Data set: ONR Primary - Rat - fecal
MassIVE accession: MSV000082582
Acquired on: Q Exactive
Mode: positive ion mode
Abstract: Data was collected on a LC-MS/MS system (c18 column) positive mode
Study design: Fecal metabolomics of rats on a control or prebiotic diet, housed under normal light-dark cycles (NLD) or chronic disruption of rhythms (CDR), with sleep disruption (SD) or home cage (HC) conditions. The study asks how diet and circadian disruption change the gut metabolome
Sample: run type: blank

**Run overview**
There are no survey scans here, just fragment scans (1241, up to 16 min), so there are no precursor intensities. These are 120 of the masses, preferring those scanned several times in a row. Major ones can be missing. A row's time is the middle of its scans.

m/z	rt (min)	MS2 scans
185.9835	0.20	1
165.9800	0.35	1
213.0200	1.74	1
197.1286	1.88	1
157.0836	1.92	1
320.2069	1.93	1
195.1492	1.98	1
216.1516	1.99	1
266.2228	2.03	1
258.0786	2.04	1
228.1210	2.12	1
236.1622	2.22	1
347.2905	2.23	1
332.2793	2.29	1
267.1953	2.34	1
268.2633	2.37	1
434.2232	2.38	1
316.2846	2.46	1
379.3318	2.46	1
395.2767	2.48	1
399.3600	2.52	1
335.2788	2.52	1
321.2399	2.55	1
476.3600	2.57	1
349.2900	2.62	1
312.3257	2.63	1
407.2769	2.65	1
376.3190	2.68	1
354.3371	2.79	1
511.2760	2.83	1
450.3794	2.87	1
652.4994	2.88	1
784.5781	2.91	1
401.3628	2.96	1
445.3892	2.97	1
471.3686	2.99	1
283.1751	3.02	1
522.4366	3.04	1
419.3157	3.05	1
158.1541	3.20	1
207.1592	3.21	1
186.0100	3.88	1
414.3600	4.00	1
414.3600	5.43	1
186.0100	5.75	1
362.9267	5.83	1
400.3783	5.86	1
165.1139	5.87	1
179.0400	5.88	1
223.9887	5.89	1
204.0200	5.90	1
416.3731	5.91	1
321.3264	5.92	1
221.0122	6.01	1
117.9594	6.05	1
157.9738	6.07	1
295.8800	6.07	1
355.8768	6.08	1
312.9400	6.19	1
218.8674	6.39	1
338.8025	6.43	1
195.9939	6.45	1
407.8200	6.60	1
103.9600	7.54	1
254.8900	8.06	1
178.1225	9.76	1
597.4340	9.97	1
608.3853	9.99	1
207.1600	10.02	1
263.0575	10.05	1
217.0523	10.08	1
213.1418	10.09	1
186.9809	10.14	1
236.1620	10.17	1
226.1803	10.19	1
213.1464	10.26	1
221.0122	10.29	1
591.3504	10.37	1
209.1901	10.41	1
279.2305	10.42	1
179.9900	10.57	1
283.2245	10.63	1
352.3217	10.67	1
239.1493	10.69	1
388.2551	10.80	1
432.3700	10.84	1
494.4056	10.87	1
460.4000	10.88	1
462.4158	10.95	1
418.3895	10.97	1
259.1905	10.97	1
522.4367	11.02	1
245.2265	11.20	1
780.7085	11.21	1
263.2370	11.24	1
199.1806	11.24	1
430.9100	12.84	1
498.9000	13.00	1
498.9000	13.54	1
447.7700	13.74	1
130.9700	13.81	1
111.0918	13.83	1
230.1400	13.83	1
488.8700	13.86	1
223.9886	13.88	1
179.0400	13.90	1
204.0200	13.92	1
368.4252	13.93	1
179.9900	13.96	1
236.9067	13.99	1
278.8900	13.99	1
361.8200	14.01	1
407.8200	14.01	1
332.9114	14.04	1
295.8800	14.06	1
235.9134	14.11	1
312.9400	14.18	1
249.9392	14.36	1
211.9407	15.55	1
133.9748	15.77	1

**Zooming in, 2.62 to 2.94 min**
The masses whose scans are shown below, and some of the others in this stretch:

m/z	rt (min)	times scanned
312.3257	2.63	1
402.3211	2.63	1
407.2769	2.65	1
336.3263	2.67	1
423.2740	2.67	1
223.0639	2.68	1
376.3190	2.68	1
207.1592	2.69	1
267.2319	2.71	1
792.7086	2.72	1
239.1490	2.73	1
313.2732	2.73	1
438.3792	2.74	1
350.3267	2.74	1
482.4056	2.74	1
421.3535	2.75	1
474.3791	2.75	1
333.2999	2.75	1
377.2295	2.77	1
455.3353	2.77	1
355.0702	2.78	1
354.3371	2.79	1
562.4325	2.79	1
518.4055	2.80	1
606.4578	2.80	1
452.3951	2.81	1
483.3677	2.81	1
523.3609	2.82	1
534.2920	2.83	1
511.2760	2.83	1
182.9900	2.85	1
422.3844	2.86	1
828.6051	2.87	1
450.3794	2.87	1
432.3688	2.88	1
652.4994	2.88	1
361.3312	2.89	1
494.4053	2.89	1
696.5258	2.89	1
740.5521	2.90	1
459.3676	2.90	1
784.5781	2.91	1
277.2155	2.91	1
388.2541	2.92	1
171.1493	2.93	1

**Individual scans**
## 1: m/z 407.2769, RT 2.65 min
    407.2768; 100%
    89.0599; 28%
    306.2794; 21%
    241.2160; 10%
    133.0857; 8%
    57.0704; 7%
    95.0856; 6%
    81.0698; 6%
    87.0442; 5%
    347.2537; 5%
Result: Ion formula probably C22H40NaO5+. This ion alone may not settle the call.

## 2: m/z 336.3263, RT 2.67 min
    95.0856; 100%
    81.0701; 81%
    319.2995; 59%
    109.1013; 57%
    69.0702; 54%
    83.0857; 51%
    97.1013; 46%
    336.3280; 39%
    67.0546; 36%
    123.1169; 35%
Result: Assigned product ions: 319.2995 C22H39O+, 109.1013 C8H13+, 95.0856 C7H11+, 83.0857 C6H11+, 81.0701 C6H9+, 69.0702 C5H9+. Likely formula C22H41NO ([M+H]+, ion C22H42NO+).

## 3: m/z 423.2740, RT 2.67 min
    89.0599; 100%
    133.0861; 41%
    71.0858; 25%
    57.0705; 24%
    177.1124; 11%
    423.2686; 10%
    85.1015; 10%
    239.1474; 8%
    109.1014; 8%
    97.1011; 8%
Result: Fragments: 71.0858 C5H11+, 57.0705 C4H9+. Likely formula C22H40O6 ([M+Na]+, ion C22H40NaO6+).

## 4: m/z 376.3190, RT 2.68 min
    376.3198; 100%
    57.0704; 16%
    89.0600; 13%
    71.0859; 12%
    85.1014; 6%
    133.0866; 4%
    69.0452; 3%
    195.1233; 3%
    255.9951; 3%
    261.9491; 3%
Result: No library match. No formula scored well. Small ions: 133.0866 C6H13O3+, 89.0600 C4H9O2+, 85.1014 C6H13+, 71.0859 C5H11+, 57.0704 C4H9+.

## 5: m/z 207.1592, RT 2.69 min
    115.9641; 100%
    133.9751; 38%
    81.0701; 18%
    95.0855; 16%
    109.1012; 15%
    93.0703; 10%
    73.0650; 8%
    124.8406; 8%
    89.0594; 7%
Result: Assigned ions: 95.0855 C7H11+, 81.0701 C6H9+. Ion formula probably C10H23O4+.

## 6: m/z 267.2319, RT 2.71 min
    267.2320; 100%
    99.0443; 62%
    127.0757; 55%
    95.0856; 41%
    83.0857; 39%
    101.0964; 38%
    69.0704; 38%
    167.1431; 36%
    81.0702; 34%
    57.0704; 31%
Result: Assigned ions: 127.0757 C7H11O2+, 99.0443 C5H7O2+, 95.0856 C7H11+. Ion formula C17H31O2+; adduct and structure open.

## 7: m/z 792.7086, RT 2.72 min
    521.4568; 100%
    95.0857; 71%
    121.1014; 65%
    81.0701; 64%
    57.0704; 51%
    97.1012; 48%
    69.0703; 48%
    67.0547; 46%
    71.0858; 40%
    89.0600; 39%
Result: Fragments: 521.4568 C33H61O4+, 121.1014 C9H13+, 95.0857 C7H11+, 81.0701 C6H9+. Level 3: TG 46:2 | C49H90O6 | [M+NH4]+.

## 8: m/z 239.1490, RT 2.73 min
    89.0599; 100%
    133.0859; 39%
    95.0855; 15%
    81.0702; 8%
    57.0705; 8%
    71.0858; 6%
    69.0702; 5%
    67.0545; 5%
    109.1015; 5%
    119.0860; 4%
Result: Ion formula C10H23O6+; adduct and structure open. Likely class: Organooxygen compounds. May be an in-source fragment.

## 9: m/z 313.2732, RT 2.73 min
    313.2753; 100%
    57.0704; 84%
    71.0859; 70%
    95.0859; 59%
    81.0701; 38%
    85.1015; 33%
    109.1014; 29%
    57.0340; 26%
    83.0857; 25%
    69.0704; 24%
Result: Assigned ions: 71.0859 C5H11+, 57.0704 C4H9+. Ion formula C19H37O3+; adduct and structure open. Likely class: Glycerolipids.

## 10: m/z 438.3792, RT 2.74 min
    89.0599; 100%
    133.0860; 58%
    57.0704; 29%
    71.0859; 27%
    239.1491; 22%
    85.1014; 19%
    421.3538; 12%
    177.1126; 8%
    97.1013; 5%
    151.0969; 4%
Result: Assigned ions: 421.3538 C23H49O6+, 239.1491 C10H23O6+, 97.1013 C7H13+, 85.1014 C6H13+, 71.0859 C5H11+, 57.0704 C4H9+. Likely formula C23H48O6 ([M+NH4]+, ion C23H52NO6+). Likely class: Organooxygen compounds.

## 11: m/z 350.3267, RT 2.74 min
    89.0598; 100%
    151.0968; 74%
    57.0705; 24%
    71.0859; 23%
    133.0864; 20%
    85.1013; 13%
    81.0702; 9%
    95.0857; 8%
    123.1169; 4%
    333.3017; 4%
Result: Fragments: 151.0968 C6H15O4+, 85.1013 C6H13+, 71.0859 C5H11+, 57.0705 C4H9+. Tentatively 2-[2-(2-tridecoxyethoxy)ethoxy]ethanol, CCCCCCCCCCCCCOCCOCCOCCO or a related isomer (C19H40O4, [M+NH4]+). Likely class: Organooxygen compounds.

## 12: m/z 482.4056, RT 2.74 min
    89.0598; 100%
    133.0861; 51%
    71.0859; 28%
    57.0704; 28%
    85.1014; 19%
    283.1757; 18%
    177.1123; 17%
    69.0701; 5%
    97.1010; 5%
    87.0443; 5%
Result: Fragment formulas: 71.0859 C5H11+, 57.0704 C4H9+. Likely formula C25H52O7 ([M+NH4]+, ion C25H56NO7+). Likely class: Organooxygen compounds.

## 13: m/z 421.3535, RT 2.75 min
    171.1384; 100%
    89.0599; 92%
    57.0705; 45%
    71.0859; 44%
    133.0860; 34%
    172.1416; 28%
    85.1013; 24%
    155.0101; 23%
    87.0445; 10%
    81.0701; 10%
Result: Comes out with scan 10, and the two masses fit one molecule, C23H48O6, as [M+NH4]+ there and [M+H]+ here. Peaks explained: 171.1384 C10H19O2+, 85.1013 C6H13+, 71.0859 C5H11+, 57.0705 C4H9+. Tentatively 2-[2-[2-[2-(2-tridecoxyethoxy)ethoxy]ethoxy]ethoxy]ethanol, CCCCCCCCCCCCCOCCOCCOCCOCCOCCO or a related isomer (C23H48O6, [M+H]+). Likely class: Organooxygen compounds.

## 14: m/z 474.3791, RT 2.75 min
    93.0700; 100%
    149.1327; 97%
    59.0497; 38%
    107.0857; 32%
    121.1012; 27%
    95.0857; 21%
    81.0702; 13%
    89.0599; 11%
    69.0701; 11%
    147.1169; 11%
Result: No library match. Formula candidates: C26H52NO6+, score 0.79. If C26H52NO6+: fragment formulas: 149.1327 C11H17+, 121.1012 C9H13+, 107.0857 C8H11+, 95.0857 C7H11+, 93.0700 C7H9+, 59.0497 C3H7O+.

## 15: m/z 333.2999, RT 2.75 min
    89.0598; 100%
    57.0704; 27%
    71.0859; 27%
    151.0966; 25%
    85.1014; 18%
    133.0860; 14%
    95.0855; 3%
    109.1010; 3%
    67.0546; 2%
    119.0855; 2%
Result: Elutes with scan 11, and together they fit one molecule, C19H40O4, as [M+NH4]+ there and [M+H]+ here. Assigned product ions: 151.0966 C6H15O4+, 85.1014 C6H13+, 71.0859 C5H11+, 57.0704 C4H9+. Tentatively 2-[2-(2-tridecoxyethoxy)ethoxy]ethanol, CCCCCCCCCCCCCOCCOCCOCCO or a related isomer (C19H40O4, [M+H]+). Likely class: Organooxygen compounds.
Ranked candidates for C19H40O4 [M+H]+:
2-[2-(2-tridecoxyethoxy)ethoxy]ethanol, CCCCCCCCCCCCCOCCOCCOCCO 47%
2-[2-[2-(11-methyldodecoxy)ethoxy]ethoxy]ethanol, CC(C)CCCCCCCCCCOCCOCCOCCO 4%
other 49%

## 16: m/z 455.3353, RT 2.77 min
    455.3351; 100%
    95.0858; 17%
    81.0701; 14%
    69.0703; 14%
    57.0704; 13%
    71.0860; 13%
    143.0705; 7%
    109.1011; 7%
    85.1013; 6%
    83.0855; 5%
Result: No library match. Formula candidates: C26H47O6+, score 0.55. Top candidate: [M+H]+ of C26H46O6. If C26H47O6+: assigned ions: 143.0705 C7H11O3+, 95.0858 C7H11+, 81.0701 C6H9+, 71.0860 C5H11+, 69.0703 C5H9+, 57.0704 C4H9+.

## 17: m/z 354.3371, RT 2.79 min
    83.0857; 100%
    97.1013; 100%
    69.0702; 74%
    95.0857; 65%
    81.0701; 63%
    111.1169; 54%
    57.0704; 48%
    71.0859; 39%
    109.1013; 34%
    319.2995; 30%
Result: Peaks explained: 97.1013 C7H13+, 83.0857 C6H11+, 69.0702 C5H9+. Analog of FA 22:1 amide; mass difference +15.9949, +O. Likely C22H43NO2, observed as [M+H]+. Likely change: an extra oxygen (hydroxylated or oxidized form). The scaffold is a hypothesis.

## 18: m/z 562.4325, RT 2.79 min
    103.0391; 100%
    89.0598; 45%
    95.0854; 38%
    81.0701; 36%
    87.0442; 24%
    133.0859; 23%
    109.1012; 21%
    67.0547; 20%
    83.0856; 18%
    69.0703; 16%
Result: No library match. Formula candidates: C30H60NO8+, score 0.56. If C30H60NO8+: fragment formulas: 103.0391 C4H7O3+, 95.0854 C7H11+, 81.0701 C6H9+.

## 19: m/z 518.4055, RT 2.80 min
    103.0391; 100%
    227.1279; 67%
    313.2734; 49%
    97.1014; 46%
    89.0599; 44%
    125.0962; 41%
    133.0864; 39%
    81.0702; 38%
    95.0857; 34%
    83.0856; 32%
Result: Fragment formulas: 313.2734 C19H37O3+, 227.1279 C12H19O4+, 103.0391 C4H7O3+, 97.1014 C7H13+. Ion formula probably C28H56NO7+.

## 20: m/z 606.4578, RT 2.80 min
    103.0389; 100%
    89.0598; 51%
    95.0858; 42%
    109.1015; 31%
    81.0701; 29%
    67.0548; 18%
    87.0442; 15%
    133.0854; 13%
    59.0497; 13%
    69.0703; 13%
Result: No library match. Formula candidates: C32H64NO9+, score 0.68. Top candidate: [M+NH4]+ of C32H60O9. If C32H64NO9+: fragments: 103.0389 C4H7O3+, 95.0858 C7H11+.

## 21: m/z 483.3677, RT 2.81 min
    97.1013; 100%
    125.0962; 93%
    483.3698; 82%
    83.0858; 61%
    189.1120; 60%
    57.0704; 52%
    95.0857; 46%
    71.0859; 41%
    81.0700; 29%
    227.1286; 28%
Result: The ion is best explained as C28H51O6+.

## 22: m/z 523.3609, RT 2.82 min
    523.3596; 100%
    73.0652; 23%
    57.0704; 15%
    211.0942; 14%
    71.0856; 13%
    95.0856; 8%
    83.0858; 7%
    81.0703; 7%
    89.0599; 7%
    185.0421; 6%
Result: Ion formula probably C28H52NaO7+. This ion alone may not settle the call.

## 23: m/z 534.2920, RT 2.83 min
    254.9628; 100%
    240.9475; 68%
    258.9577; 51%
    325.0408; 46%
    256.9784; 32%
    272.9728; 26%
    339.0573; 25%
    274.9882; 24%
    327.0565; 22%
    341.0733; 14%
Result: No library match. No formula scored well.

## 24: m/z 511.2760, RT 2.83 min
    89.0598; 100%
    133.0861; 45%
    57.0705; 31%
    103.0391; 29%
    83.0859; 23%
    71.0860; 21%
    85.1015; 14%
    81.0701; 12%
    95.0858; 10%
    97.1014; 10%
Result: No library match. Formula candidates: C23H43O12+, score 0.46. Small ions: 133.0861 C6H13O3+, 103.0391 C4H7O3+, 89.0598 C4H9O2+, 83.0859 C6H11+, 57.0705 C4H9+.

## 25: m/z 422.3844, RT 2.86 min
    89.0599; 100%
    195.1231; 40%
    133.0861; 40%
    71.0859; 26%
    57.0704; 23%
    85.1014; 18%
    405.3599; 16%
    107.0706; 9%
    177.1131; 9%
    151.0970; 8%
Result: Likely 2-[2-[2-(2-pentadecoxyethoxy)ethoxy]ethoxy]ethanol, CCCCCCCCCCCCCCCOCCOCCOCCOCCO or a close isomer (C23H48O5, [M+NH4]+). Likely class: Organooxygen compounds.

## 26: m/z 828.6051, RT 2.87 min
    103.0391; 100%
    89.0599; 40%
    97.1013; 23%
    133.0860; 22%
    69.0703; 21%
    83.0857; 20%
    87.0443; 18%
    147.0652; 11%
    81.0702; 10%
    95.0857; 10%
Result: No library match. No formula scored well. Small ions: 133.0860 C6H13O3+, 103.0391 C4H7O3+, 97.1013 C7H13+, 89.0599 C4H9O2+, 69.0703 C5H9+.

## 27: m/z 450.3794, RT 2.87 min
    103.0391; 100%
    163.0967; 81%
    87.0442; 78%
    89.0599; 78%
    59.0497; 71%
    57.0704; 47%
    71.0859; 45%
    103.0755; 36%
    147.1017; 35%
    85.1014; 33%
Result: Fragment formulas: 163.0967 C7H15O4+, 103.0391 C4H7O3+. Likely formula C24H48O6 ([M+NH4]+, ion C24H52NO6+).
Ranked candidates for C24H48O6 [M+NH4]+:
2-[2-[2-(2-hexadecoxyethoxy)ethoxy]ethoxy]acetic acid, CCCCCCCCCCCCCCCCOCCOCCOCCOCC(=O)O 14%
CCCCCCCCCCCCCCCCOC(=O)COCCOCCOCCO (in silico) 4%
other 82%

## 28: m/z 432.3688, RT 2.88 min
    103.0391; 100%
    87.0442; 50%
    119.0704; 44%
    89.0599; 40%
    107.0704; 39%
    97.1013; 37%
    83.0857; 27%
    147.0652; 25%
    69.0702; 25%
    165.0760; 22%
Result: Fragment formulas: 119.0704 C5H11O3+, 107.0704 C4H11O3+, 103.0391 C4H7O3+, 87.0442 C4H7O2+. Likely formula C24H46O5 ([M+NH4]+, ion C24H50NO5+).

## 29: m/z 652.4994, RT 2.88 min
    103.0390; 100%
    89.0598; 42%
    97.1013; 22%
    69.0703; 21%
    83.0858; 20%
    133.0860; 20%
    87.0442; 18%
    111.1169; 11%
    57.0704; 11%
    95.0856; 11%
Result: Fragments: 103.0390 C4H7O3+, 97.1013 C7H13+, 69.0703 C5H9+. Likely formula C34H66O10 ([M+NH4]+, ion C34H70NO10+). Likely class: Carboxylic acids and derivatives.
Ranked candidates for C34H66O10 [M+NH4]+:
CCCCCCCCC=CCCCCCCCCOCCOCCOCCOCCOCCOCCOCCOCC(=O)O (in silico) 21%
other 79%

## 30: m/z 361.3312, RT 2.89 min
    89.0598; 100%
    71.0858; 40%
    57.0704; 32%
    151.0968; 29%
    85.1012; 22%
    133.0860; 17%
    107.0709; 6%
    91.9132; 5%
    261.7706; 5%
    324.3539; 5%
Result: Peaks explained: 151.0968 C6H15O4+, 85.1012 C6H13+, 71.0858 C5H11+, 57.0704 C4H9+. Tentatively 2-[2-(2-pentadecoxyethoxy)ethoxy]ethanol, CCCCCCCCCCCCCCCOCCOCCOCCO or a related isomer (C21H44O4, [M+H]+). Likely class: Organooxygen compounds.

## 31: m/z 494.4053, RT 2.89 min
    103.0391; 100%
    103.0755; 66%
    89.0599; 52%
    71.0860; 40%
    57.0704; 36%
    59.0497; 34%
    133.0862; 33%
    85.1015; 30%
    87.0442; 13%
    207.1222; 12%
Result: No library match. Formula candidates: C26H56NO7+, score 0.74. Top candidate: [M+NH4]+ of C26H52O7. If C26H56NO7+: assigned ions: 103.0755 C5H11O2+, 103.0391 C4H7O3+.

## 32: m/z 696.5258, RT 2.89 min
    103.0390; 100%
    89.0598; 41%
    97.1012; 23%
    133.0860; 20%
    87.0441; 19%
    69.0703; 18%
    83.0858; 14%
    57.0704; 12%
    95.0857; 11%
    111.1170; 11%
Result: Assigned ions: 103.0390 C4H7O3+, 97.1012 C7H13+, 89.0598 C4H9O2+. Likely formula C36H70O11 ([M+NH4]+, ion C36H74NO11+). Likely class: Carboxylic acids and derivatives.
Ranked candidates for C36H70O11 [M+NH4]+:
CCCCCCCCC=CCCCCCCCCOCCOCCOCCOCCOCCOCCOCCOCCOCC(=O)O (in silico) 17%
other 83%

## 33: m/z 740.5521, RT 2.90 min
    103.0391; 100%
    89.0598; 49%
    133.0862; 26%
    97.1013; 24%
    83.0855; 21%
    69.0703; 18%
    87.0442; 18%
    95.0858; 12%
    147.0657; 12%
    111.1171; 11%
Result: Assigned ions: 133.0862 C6H13O3+, 103.0391 C4H7O3+, 89.0598 C4H9O2+. Tentatively CCCCCCCCC=CCCCCCCCCOCCOCCOCCOCCOCCOCCOCCOCCOCCOCC(=O)O or a related isomer (C38H74O12, [M+NH4]+).
Ranked candidates for C38H74O12 [M+NH4]+:
CCCCCCCCC=CCCCCCCCCOCCOCCOCCOCCOCCOCCOCCOCCOCCOCC(=O)O 32%
other 68%

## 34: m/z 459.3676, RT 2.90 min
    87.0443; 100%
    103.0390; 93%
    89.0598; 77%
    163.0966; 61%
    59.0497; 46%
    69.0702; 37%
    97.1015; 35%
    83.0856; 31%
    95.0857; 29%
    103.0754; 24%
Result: Assigned product ions: 163.0966 C7H15O4+, 103.0390 C4H7O3+, 97.1015 C7H13+, 87.0443 C4H7O2+, 69.0702 C5H9+, 59.0497 C3H7O+. Ion formula probably C26H51O6+.

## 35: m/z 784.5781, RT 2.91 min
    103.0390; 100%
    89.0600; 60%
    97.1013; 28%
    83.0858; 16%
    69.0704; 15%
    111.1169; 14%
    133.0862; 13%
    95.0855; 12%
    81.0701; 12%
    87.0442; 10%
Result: Fragments: 103.0390 C4H7O3+, 97.1013 C7H13+, 89.0600 C4H9O2+, 83.0858 C6H11+. Tentatively CCCCCCCCC=CCCCCCCCCOCCOCCOCCOCCOCCOCCOCCOCCOCCOCCOCC(=O)O or a related isomer (C40H78O13, [M+NH4]+).
Ranked candidates for C40H78O13 [M+NH4]+:
CCCCCCCCC=CCCCCCCCCOCCOCCOCCOCCOCCOCCOCCOCCOCCOCCOCC(=O)O 42%
other 58%

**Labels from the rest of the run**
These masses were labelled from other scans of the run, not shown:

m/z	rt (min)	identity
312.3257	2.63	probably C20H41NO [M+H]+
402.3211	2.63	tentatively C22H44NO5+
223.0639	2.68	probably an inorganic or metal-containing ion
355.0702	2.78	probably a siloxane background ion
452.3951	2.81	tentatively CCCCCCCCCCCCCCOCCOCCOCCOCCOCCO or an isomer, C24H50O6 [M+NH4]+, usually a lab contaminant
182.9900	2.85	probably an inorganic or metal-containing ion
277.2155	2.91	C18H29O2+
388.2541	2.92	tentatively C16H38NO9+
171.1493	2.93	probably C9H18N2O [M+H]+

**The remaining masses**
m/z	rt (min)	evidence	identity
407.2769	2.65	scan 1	tentatively C22H40NaO5+
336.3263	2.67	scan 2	probably C22H41NO [M+H]+
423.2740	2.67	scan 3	probably C22H40O6 [M+Na]+
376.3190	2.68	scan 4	unknown
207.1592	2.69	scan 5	tentatively C10H23O4+
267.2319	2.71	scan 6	C17H31O2+
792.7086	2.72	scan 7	TG 46:2, C49H90O6 [M+NH4]+
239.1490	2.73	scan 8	C10H23O6+
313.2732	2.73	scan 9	C19H37O3+
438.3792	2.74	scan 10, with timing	probably [M+NH4]+ of the molecule that gives 421.3535 (C23H48O6), usually a lab contaminant
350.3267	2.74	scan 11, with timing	probably [M+NH4]+ of the molecule that gives 333.2999 (tentatively 2-[2-(2-tridecoxyethoxy)ethoxy]ethanol or an isomer), usually a lab contaminant
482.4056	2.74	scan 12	probably C25H52O7 [M+NH4]+
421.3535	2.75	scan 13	tentatively 2-[2-[2-[2-(2-tridecoxyethoxy)ethoxy]ethoxy]ethoxy]ethanol or an isomer, C23H48O6 [M+H]+, usually a lab contaminant
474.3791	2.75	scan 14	unknown
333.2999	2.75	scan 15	tentatively 2-[2-(2-tridecoxyethoxy)ethoxy]ethanol or an isomer, C19H40O4 [M+H]+, usually a lab contaminant
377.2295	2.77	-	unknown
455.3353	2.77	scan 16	unknown
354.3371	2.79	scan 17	probably C22H43NO2 [M+H]+
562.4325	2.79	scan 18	unknown
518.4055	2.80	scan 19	tentatively C28H56NO7+
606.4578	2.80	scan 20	unknown
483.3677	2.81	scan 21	C28H51O6+
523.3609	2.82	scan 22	tentatively C28H52NaO7+
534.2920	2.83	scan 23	unknown
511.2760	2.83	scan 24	unknown
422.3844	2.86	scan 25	likely 2-[2-[2-(2-pentadecoxyethoxy)ethoxy]ethoxy]ethanol or an isomer, C23H48O5 [M+NH4]+, usually a lab contaminant
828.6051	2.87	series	probably an ethoxylated polymer, one of a series with steps of C2H4O
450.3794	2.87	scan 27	probably C24H48O6 [M+NH4]+
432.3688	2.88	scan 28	probably C24H46O5 [M+NH4]+, in a PEG-type series, so probably a contaminant
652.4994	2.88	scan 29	probably C34H66O10 [M+NH4]+, in a PEG-type series, so probably a contaminant
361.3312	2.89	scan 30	tentatively 2-[2-(2-pentadecoxyethoxy)ethoxy]ethanol or an isomer, C21H44O4 [M+H]+, usually a lab contaminant
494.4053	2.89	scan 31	unknown
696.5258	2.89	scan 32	probably C36H70O11 [M+NH4]+, in a PEG-type series, so probably a contaminant
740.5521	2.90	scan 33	tentatively CCCCCCCCC=CCCCCCCCCOCCOCCOCCOCCOCCOCCOCCOCCOCCOCC(=O)O or an isomer, C38H74O12 [M+NH4]+, usually a lab contaminant
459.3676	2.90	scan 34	tentatively C26H51O6+
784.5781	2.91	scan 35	tentatively CCCCCCCCC=CCCCCCCCCOCCOCCOCCOCCOCCOCCOCCOCCOCCOCCOCC(=O)O or an isomer, C40H78O13 [M+NH4]+, usually a lab contaminant

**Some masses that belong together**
- At 2.75 min, 2 masses probably come from one molecule, tentatively 2-[2-[2-[2-(2-tridecoxyethoxy)ethoxy]ethoxy]ethoxy]ethanol or an isomer (C23H48O6), usually a lab contaminant: 421.3535 [M+H]+ and 438.3792 [M+NH4]+.
- At 2.75 min, 2 masses probably come from one molecule, tentatively 2-[2-(2-tridecoxyethoxy)ethoxy]ethanol or an isomer (C19H40O4), usually a lab contaminant: 333.2999 [M+H]+ and 350.3267 [M+NH4]+.